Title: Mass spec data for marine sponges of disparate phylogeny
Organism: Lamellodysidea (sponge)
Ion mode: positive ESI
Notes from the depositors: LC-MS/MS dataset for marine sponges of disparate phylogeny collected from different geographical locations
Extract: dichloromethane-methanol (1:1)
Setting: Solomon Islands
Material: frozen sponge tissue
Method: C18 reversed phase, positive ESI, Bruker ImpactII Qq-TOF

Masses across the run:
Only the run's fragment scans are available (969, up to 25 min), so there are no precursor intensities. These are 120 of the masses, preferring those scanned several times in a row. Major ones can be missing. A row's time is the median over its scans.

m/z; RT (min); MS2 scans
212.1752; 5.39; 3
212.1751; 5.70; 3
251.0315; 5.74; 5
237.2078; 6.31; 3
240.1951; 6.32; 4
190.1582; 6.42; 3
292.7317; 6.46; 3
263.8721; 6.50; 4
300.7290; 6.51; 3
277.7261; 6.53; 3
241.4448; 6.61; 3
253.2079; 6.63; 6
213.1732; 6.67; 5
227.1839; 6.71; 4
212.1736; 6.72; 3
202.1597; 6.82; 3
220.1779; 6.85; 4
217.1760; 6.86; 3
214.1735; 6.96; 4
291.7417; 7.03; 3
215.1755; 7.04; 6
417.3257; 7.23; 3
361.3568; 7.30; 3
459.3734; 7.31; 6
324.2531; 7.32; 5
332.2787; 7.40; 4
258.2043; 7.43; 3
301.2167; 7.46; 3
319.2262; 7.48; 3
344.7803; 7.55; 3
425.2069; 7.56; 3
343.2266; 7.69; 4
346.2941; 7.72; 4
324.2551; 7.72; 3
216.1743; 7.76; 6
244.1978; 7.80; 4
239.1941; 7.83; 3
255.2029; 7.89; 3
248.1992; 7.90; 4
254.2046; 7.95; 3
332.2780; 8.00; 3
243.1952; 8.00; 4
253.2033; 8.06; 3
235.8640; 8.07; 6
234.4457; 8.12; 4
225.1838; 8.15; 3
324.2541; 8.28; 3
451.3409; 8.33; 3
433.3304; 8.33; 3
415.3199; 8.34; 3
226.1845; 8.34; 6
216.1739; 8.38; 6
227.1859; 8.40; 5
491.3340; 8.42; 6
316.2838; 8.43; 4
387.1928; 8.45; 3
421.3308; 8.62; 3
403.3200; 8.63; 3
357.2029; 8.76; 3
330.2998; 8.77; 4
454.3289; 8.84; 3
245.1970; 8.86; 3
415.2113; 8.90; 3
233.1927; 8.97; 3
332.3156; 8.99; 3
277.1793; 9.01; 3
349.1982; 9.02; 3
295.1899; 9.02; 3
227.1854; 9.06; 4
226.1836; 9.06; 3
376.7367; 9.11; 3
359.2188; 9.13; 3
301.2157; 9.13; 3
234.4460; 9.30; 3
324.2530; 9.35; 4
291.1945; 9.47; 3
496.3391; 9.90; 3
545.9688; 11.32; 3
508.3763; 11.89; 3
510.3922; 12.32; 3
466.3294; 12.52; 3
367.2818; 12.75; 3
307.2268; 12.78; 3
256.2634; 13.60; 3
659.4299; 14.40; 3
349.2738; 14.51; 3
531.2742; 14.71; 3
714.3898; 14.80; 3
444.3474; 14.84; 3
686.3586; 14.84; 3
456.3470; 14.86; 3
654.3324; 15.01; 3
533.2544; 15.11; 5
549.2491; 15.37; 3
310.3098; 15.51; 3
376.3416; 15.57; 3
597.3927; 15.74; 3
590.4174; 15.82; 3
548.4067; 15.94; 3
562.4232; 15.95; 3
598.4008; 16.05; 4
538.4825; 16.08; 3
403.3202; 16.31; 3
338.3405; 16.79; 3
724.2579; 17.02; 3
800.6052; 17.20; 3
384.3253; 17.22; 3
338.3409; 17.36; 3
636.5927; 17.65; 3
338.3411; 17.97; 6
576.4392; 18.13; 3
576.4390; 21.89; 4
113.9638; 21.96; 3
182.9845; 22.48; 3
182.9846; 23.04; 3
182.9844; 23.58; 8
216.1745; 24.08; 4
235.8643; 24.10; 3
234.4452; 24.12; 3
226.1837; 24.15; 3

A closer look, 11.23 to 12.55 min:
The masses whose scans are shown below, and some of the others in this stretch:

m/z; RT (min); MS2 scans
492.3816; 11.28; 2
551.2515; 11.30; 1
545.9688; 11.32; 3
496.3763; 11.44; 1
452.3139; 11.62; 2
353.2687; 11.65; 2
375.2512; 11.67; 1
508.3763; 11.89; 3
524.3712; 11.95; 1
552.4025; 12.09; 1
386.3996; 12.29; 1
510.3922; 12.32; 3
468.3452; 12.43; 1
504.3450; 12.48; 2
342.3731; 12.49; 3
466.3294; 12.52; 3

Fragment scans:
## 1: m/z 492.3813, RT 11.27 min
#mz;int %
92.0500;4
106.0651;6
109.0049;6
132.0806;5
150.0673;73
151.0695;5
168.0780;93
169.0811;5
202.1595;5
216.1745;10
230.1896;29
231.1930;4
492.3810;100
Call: Composition C26H55NO5P+; not identified further. Confidence 0.99.
Fragment ions:
- 92.0500 = C6H6N+
- 106.0651 = C7H8N+
- 109.0049 = C2H6O3P+
- 168.0780 = C5H15NO3P+
- 492.3810 = precursor

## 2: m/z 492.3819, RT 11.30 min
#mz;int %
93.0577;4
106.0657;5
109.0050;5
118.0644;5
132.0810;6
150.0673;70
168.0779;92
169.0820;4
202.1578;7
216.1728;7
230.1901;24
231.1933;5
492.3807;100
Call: Composition C26H55NO5P+; not identified further. Confidence 0.99.
Fragment ions:
- 106.0657 = C7H8N+
- 109.0050 = C2H6O3P+
- 118.0644 = C8H8N+
- 168.0779 = C5H15NO3P+
- 492.3807 = precursor

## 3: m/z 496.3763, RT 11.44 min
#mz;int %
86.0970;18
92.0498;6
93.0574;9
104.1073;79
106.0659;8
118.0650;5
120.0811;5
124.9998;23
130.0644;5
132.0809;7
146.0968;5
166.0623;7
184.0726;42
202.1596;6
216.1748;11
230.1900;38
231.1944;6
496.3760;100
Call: Likely the lipid LPC O-17:0 (C25H54NO6P, [M+H]+). Confidence 0.70.
Fragment ions:
- 86.0970 = C5H12N+
- 92.0498 = C6H6N+
- 93.0574 = C6H7N+•
- 104.1073 = C5H14NO+
- 106.0659 = C7H8N+
- 118.0650 = C8H8N+
- 124.9998 = C2H6O4P+
- 166.0623 = C5H13NO3P+
- 184.0726 = C5H15NO4P+
- 496.3760 = precursor

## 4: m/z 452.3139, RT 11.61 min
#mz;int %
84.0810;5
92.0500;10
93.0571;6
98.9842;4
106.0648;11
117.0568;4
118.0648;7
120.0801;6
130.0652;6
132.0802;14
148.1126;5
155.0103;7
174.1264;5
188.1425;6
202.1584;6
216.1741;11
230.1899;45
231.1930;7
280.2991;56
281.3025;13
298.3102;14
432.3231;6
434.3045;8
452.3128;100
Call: Ion formula probably C22H47NO6P+. This scan alone may not settle the call. Confidence 0.69.
Fragment ions:
- 84.0810 = C5H10N+
- 92.0500 = C6H6N+
- 93.0571 = C6H7N+•
- 98.9842 = H4O4P+
- 106.0648 = C7H8N+
- 118.0648 = C8H8N+
- 155.0103 = C3H8O5P+
- 280.2991 = C19H38N+
- 298.3102 = C19H40NO+
- 434.3045 = C22H45NO5P+
- 452.3128 = precursor

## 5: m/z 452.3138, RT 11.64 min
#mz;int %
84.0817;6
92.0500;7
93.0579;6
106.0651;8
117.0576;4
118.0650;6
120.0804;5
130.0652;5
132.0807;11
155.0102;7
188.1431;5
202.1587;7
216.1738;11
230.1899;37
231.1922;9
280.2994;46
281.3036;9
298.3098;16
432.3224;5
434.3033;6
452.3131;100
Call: Ion formula probably C22H47NO6P+. This scan alone may not settle the call. Confidence 0.74.
Fragment ions:
- 84.0817 = C5H10N+
- 92.0500 = C6H6N+
- 93.0579 = C6H7N+•
- 106.0651 = C7H8N+
- 118.0650 = C8H8N+
- 155.0102 = C3H8O5P+
- 280.2994 = C19H38N+
- 298.3098 = C19H40NO+
- 434.3033 = C22H45NO5P+
- 452.3131 = precursor

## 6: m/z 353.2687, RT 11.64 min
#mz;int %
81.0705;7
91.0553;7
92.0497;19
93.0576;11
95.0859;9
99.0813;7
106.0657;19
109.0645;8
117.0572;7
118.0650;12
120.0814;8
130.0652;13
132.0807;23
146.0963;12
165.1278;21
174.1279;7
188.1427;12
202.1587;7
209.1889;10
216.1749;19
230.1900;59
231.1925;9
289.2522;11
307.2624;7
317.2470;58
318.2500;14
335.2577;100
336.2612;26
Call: Ion formula probably C21H37O4+. Some main peaks are unassigned, so the spectrum may be mixed.

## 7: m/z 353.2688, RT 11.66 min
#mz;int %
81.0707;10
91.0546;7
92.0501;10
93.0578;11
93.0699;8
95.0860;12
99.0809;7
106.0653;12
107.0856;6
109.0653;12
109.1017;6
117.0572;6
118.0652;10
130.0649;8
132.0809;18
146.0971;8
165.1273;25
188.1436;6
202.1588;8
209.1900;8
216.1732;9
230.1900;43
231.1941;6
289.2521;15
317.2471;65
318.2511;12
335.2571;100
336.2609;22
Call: Ion formula probably C21H37O4+. Confidence 0.82.
Fragment ions:
- 81.0707 = C6H9+
- 91.0546 = C7H7+
- 93.0699 = C7H9+
- 95.0860 = C7H11+
- 99.0809 = C6H11O+
- 107.0856 = C8H11+
- 109.0653 = C7H9O+
- 109.1017 = C8H13+
- 165.1273 = C11H17O+
- 209.1900 = C14H25O+
- 289.2521 = C20H33O+
- 317.2471 = C21H33O2+
- 335.2571 = C21H35O3+

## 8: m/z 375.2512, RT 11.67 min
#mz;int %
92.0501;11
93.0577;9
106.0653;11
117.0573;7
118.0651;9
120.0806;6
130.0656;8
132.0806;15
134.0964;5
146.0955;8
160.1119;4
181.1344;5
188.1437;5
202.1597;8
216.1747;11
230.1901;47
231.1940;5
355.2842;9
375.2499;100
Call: Fragments with one fitting formula: 118.0651 C8H8N+, 106.0653 C7H8N+, 92.0501 C6H6N+.

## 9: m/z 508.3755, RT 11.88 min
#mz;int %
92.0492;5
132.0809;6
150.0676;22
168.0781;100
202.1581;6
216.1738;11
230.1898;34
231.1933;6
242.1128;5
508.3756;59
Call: Composition C26H55NO6P+; not identified further. Confidence 0.99. Likely class: Glycerophospholipids.
Structure candidates for C26H54NO6P [M+H]+, most likely first:
- CCCCCCCCCCCCCCCCCC(=O)OCC(O)COP(=O)([O-])CC[N+](C)(C)C (in silico) 14%
- CCCCCCCCCCCCCCCCOCC(COP(=O)([O-])CC[N+](C)(C)C)OC(C)=O 4%
- not listed 82%
Fragment ions:
- 92.0492 = C6H6N+
- 168.0781 = C5H15NO3P+
- 508.3756 = precursor

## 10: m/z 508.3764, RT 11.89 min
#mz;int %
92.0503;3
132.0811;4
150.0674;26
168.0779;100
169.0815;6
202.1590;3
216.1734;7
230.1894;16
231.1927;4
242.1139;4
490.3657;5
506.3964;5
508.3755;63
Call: Composition C26H55NO6P+; not identified further. Confidence 0.99. Likely class: Glycerophospholipids.
Structure candidates for C26H54NO6P [M+H]+, most likely first:
- CCCCCCCCCCCCCCCCCC(=O)OCC(O)COP(=O)([O-])CC[N+](C)(C)C (in silico) 14%
- CCCCCCCCCCCCCCCCOCC(COP(=O)([O-])CC[N+](C)(C)C)OC(C)=O 4%
- not listed 82%
Fragment ions:
- 168.0779 = C5H15NO3P+
- 490.3657 = C26H53NO5P+
- 508.3755 = precursor

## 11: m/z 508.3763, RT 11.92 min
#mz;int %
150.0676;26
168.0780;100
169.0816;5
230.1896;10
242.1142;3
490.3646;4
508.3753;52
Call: Composition C26H55NO6P+; not identified further. Confidence 0.99.
Structure candidates for C26H54NO6P [M+H]+, most likely first:
- CCCCCCCCCCCCCCCCCC(=O)OCC(O)COP(=O)([O-])CC[N+](C)(C)C (in silico) 14%
- CCCCCCCCCCCCCCCCOCC(COP(=O)([O-])CC[N+](C)(C)C)OC(C)=O 4%
- not listed 82%
Fragment ions:
- 168.0780 = C5H15NO3P+
- 490.3646 = C26H53NO5P+
- 508.3753 = precursor

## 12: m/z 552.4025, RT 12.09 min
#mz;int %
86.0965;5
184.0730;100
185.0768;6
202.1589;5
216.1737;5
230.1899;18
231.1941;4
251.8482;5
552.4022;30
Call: Ion C28H59NO7P+, likely [M+H]+ of C28H58NO7P; structure open. Confidence 0.91. Likely class: Glycerophospholipids.
Structure candidates for C28H58NO7P [M+H]+, most likely first:
- CCCCCCCCCCCCCCCCOC(C)(C)C(COP(=O)([O-])OCC[N+](C)(C)C)OC(C)=O 13%
- not listed 87%
Fragment ions:
- 86.0965 = C5H12N+
- 184.0730 = C5H15NO4P+
- 552.4022 = precursor

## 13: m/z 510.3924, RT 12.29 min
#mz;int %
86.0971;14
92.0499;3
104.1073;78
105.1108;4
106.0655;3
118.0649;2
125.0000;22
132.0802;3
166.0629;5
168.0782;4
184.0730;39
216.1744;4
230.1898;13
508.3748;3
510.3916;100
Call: LPC O-18:0, C26H56NO6P, [M+H]+ (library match).
Fragment ions:
- 86.0971 = C5H12N+
- 104.1073 = C5H14NO+
- 125.0000 = C2H6O4P+
- 166.0629 = C5H13NO3P+
- 184.0730 = C5H15NO4P+
- 510.3916 = precursor

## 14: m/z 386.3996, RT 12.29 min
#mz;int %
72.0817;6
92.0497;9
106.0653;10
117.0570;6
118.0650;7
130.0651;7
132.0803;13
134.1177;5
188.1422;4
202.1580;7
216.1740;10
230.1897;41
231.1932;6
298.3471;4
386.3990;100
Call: Ion formula probably C24H52NO2+.

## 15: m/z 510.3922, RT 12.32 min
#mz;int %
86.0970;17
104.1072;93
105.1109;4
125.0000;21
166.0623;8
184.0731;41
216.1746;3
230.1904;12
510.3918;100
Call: Lipid LPC O-18:0 (C26H56NO6P, [M+H]+), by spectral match. Branching and the place of the chain on the backbone are not determined.
Fragment ions:
- 86.0970 = C5H12N+
- 104.1072 = C5H14NO+
- 125.0000 = C2H6O4P+
- 166.0623 = C5H13NO3P+
- 184.0731 = C5H15NO4P+
- 510.3918 = precursor

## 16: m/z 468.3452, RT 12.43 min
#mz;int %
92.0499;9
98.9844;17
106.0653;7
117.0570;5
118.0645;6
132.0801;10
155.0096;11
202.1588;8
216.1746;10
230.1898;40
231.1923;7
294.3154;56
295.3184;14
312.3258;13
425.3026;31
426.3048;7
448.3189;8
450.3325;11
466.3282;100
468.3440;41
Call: Composition C23H51NO6P+; not identified further. Confidence 1.00.
Fragment ions:
- 92.0499 = C6H6N+
- 98.9844 = H4O4P+
- 106.0653 = C7H8N+
- 118.0645 = C8H8N+
- 155.0096 = C3H8O5P+
- 294.3154 = C20H40N+
- 312.3258 = C20H42NO+
- 425.3026 = C21H46O6P+
- 450.3325 = C23H49NO5P+
- 468.3440 = precursor

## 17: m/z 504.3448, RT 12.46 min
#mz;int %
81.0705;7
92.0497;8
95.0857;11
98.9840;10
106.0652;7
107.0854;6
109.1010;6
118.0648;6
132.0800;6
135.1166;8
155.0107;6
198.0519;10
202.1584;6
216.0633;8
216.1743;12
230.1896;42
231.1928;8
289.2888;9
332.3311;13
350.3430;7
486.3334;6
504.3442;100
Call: A weak lead: LPE O-21:3, C26H50NO6P, [M+H]+. This scan alone may not settle the call. Confidence 0.58.
Fragment ions:
- 81.0705 = C6H9+
- 92.0497 = C6H6N+
- 95.0857 = C7H11+
- 98.9840 = H4O4P+
- 106.0652 = C7H8N+
- 107.0854 = C8H11+
- 109.1010 = C8H13+
- 118.0648 = C8H8N+
- 135.1166 = C10H15+
- 155.0107 = C3H8O5P+
- 198.0519 = C5H13NO5P+
- 216.0633 = C5H15NO6P+
- 289.2888 = C21H37+
- 332.3311 = C23H42N+
- 350.3430 = C23H44NO+
- 486.3334 = C26H49NO5P+
- 504.3442 = precursor

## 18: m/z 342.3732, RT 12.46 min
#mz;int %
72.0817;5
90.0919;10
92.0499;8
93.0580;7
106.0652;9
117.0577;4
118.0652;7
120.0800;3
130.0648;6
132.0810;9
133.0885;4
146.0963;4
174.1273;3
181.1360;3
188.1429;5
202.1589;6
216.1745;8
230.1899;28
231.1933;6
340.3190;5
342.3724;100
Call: Fragments with one fitting formula: 118.0652 C8H8N+, 106.0652 C7H8N+, 92.0499 C6H6N+, 90.0919 C4H12NO+, 72.0817 C4H10N+.

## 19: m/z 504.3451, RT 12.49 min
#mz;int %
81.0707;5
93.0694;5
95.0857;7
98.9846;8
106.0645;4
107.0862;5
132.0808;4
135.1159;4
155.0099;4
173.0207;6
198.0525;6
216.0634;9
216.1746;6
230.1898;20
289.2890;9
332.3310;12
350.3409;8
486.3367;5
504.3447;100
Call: Best formula C26H50NO6P as [M+H]+; not identified further.
Fragment ions:
- 81.0707 = C6H9+
- 93.0694 = C7H9+
- 95.0857 = C7H11+
- 98.9846 = H4O4P+
- 106.0645 = C7H8N+
- 107.0862 = C8H11+
- 135.1159 = C10H15+
- 155.0099 = C3H8O5P+
- 173.0207 = C3H10O6P+
- 198.0525 = C5H13NO5P+
- 216.0634 = C5H15NO6P+
- 289.2890 = C21H37+
- 332.3310 = C23H42N+
- 350.3409 = C23H44NO+
- 486.3367 = C26H49NO5P+
- 504.3447 = precursor

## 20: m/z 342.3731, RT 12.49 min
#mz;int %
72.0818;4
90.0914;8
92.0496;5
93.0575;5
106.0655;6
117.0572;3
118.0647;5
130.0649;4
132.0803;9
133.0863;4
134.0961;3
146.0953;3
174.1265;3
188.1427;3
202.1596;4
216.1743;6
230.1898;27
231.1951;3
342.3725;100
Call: Fragments with one fitting formula: 118.0647 C8H8N+, 106.0655 C7H8N+, 92.0496 C6H6N+, 90.0914 C4H12NO+.

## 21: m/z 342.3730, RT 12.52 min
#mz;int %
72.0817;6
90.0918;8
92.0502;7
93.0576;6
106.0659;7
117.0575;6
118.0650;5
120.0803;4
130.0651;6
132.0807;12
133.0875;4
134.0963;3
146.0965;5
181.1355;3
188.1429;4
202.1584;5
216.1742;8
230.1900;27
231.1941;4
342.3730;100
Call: Fragments with one fitting formula: 118.0650 C8H8N+, 106.0659 C7H8N+, 92.0502 C6H6N+, 90.0918 C4H12NO+, 72.0817 C4H10N+.

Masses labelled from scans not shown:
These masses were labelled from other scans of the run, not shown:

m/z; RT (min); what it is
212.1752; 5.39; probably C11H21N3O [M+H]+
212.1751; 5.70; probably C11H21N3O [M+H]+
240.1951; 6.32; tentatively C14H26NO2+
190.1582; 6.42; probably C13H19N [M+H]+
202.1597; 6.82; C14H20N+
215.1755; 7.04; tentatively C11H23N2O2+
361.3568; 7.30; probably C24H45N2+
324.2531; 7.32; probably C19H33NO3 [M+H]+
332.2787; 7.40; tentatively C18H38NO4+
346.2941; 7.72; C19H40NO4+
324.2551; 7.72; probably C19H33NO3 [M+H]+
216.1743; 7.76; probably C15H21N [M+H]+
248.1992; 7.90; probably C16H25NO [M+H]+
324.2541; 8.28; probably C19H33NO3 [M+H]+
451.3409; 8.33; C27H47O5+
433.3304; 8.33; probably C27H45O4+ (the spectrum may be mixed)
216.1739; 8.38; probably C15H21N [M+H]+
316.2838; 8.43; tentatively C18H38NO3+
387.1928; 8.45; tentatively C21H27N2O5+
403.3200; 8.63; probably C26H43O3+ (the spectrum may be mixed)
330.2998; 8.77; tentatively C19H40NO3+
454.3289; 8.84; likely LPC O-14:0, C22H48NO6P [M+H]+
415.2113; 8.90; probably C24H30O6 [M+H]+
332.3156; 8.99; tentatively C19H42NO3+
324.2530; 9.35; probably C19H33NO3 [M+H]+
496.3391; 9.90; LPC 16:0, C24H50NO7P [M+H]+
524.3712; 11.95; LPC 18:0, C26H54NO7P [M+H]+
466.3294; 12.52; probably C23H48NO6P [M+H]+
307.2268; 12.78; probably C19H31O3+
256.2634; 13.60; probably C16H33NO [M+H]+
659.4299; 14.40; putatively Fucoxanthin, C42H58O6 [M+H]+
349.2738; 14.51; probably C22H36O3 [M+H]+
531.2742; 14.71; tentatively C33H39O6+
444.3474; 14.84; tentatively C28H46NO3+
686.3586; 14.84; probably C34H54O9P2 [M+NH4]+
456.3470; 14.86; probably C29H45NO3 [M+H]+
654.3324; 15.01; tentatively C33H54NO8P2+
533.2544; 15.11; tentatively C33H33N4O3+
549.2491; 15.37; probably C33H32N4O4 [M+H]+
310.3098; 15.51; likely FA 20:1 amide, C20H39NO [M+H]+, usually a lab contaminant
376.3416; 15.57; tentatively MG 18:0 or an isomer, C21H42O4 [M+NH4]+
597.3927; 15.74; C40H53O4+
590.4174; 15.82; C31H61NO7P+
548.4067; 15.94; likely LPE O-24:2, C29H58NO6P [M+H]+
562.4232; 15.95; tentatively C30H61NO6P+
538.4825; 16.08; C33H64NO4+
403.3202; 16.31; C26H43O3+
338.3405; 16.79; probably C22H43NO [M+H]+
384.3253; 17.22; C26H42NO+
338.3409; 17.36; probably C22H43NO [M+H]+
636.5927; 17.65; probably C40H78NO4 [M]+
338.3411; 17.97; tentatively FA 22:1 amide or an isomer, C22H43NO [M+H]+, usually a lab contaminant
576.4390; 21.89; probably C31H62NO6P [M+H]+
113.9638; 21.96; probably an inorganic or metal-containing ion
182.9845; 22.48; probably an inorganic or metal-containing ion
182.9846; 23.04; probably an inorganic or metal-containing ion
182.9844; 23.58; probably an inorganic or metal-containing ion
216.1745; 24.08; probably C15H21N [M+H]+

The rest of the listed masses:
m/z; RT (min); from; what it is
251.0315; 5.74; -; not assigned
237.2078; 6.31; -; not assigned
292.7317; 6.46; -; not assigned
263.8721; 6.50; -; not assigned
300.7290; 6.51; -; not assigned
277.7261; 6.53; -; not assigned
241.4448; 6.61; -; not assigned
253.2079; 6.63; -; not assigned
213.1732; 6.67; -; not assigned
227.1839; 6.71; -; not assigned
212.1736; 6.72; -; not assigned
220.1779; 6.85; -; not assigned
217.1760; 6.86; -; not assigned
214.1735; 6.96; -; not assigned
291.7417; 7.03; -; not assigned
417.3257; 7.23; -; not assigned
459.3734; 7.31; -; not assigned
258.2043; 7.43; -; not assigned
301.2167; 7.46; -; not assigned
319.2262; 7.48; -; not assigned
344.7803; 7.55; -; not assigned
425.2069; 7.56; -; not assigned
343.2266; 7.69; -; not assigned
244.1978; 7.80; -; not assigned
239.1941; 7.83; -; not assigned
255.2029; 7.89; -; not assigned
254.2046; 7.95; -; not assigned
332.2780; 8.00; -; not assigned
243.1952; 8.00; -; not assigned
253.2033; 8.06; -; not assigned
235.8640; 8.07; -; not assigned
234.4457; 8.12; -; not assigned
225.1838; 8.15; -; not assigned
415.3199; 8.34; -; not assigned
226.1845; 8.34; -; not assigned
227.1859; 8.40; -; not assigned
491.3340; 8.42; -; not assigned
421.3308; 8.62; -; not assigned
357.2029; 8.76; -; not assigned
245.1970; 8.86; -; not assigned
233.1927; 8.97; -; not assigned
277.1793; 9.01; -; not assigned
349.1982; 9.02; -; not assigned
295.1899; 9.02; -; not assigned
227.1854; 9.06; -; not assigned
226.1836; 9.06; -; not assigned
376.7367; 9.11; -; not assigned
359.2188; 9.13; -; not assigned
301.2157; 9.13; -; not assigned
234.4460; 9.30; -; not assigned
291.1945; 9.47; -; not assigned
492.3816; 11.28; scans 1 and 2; C26H55NO5P+
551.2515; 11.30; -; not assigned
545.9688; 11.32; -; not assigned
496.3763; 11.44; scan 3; likely LPC O-17:0, C25H54NO6P [M+H]+
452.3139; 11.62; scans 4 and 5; tentatively C22H47NO6P+
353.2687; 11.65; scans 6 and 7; tentatively C21H37O4+ (the spectrum may be mixed)
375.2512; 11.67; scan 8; not assigned
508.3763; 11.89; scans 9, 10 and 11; C26H55NO6P+
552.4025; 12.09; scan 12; probably C28H58NO7P [M+H]+
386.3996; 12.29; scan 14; tentatively C24H52NO2+
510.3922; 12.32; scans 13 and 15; putatively LPC O-18:0, C26H56NO6P [M+H]+
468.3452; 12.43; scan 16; C23H51NO6P+
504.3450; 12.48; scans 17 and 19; tentatively LPE O-21:3, C26H50NO6P [M+H]+
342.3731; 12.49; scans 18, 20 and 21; not assigned
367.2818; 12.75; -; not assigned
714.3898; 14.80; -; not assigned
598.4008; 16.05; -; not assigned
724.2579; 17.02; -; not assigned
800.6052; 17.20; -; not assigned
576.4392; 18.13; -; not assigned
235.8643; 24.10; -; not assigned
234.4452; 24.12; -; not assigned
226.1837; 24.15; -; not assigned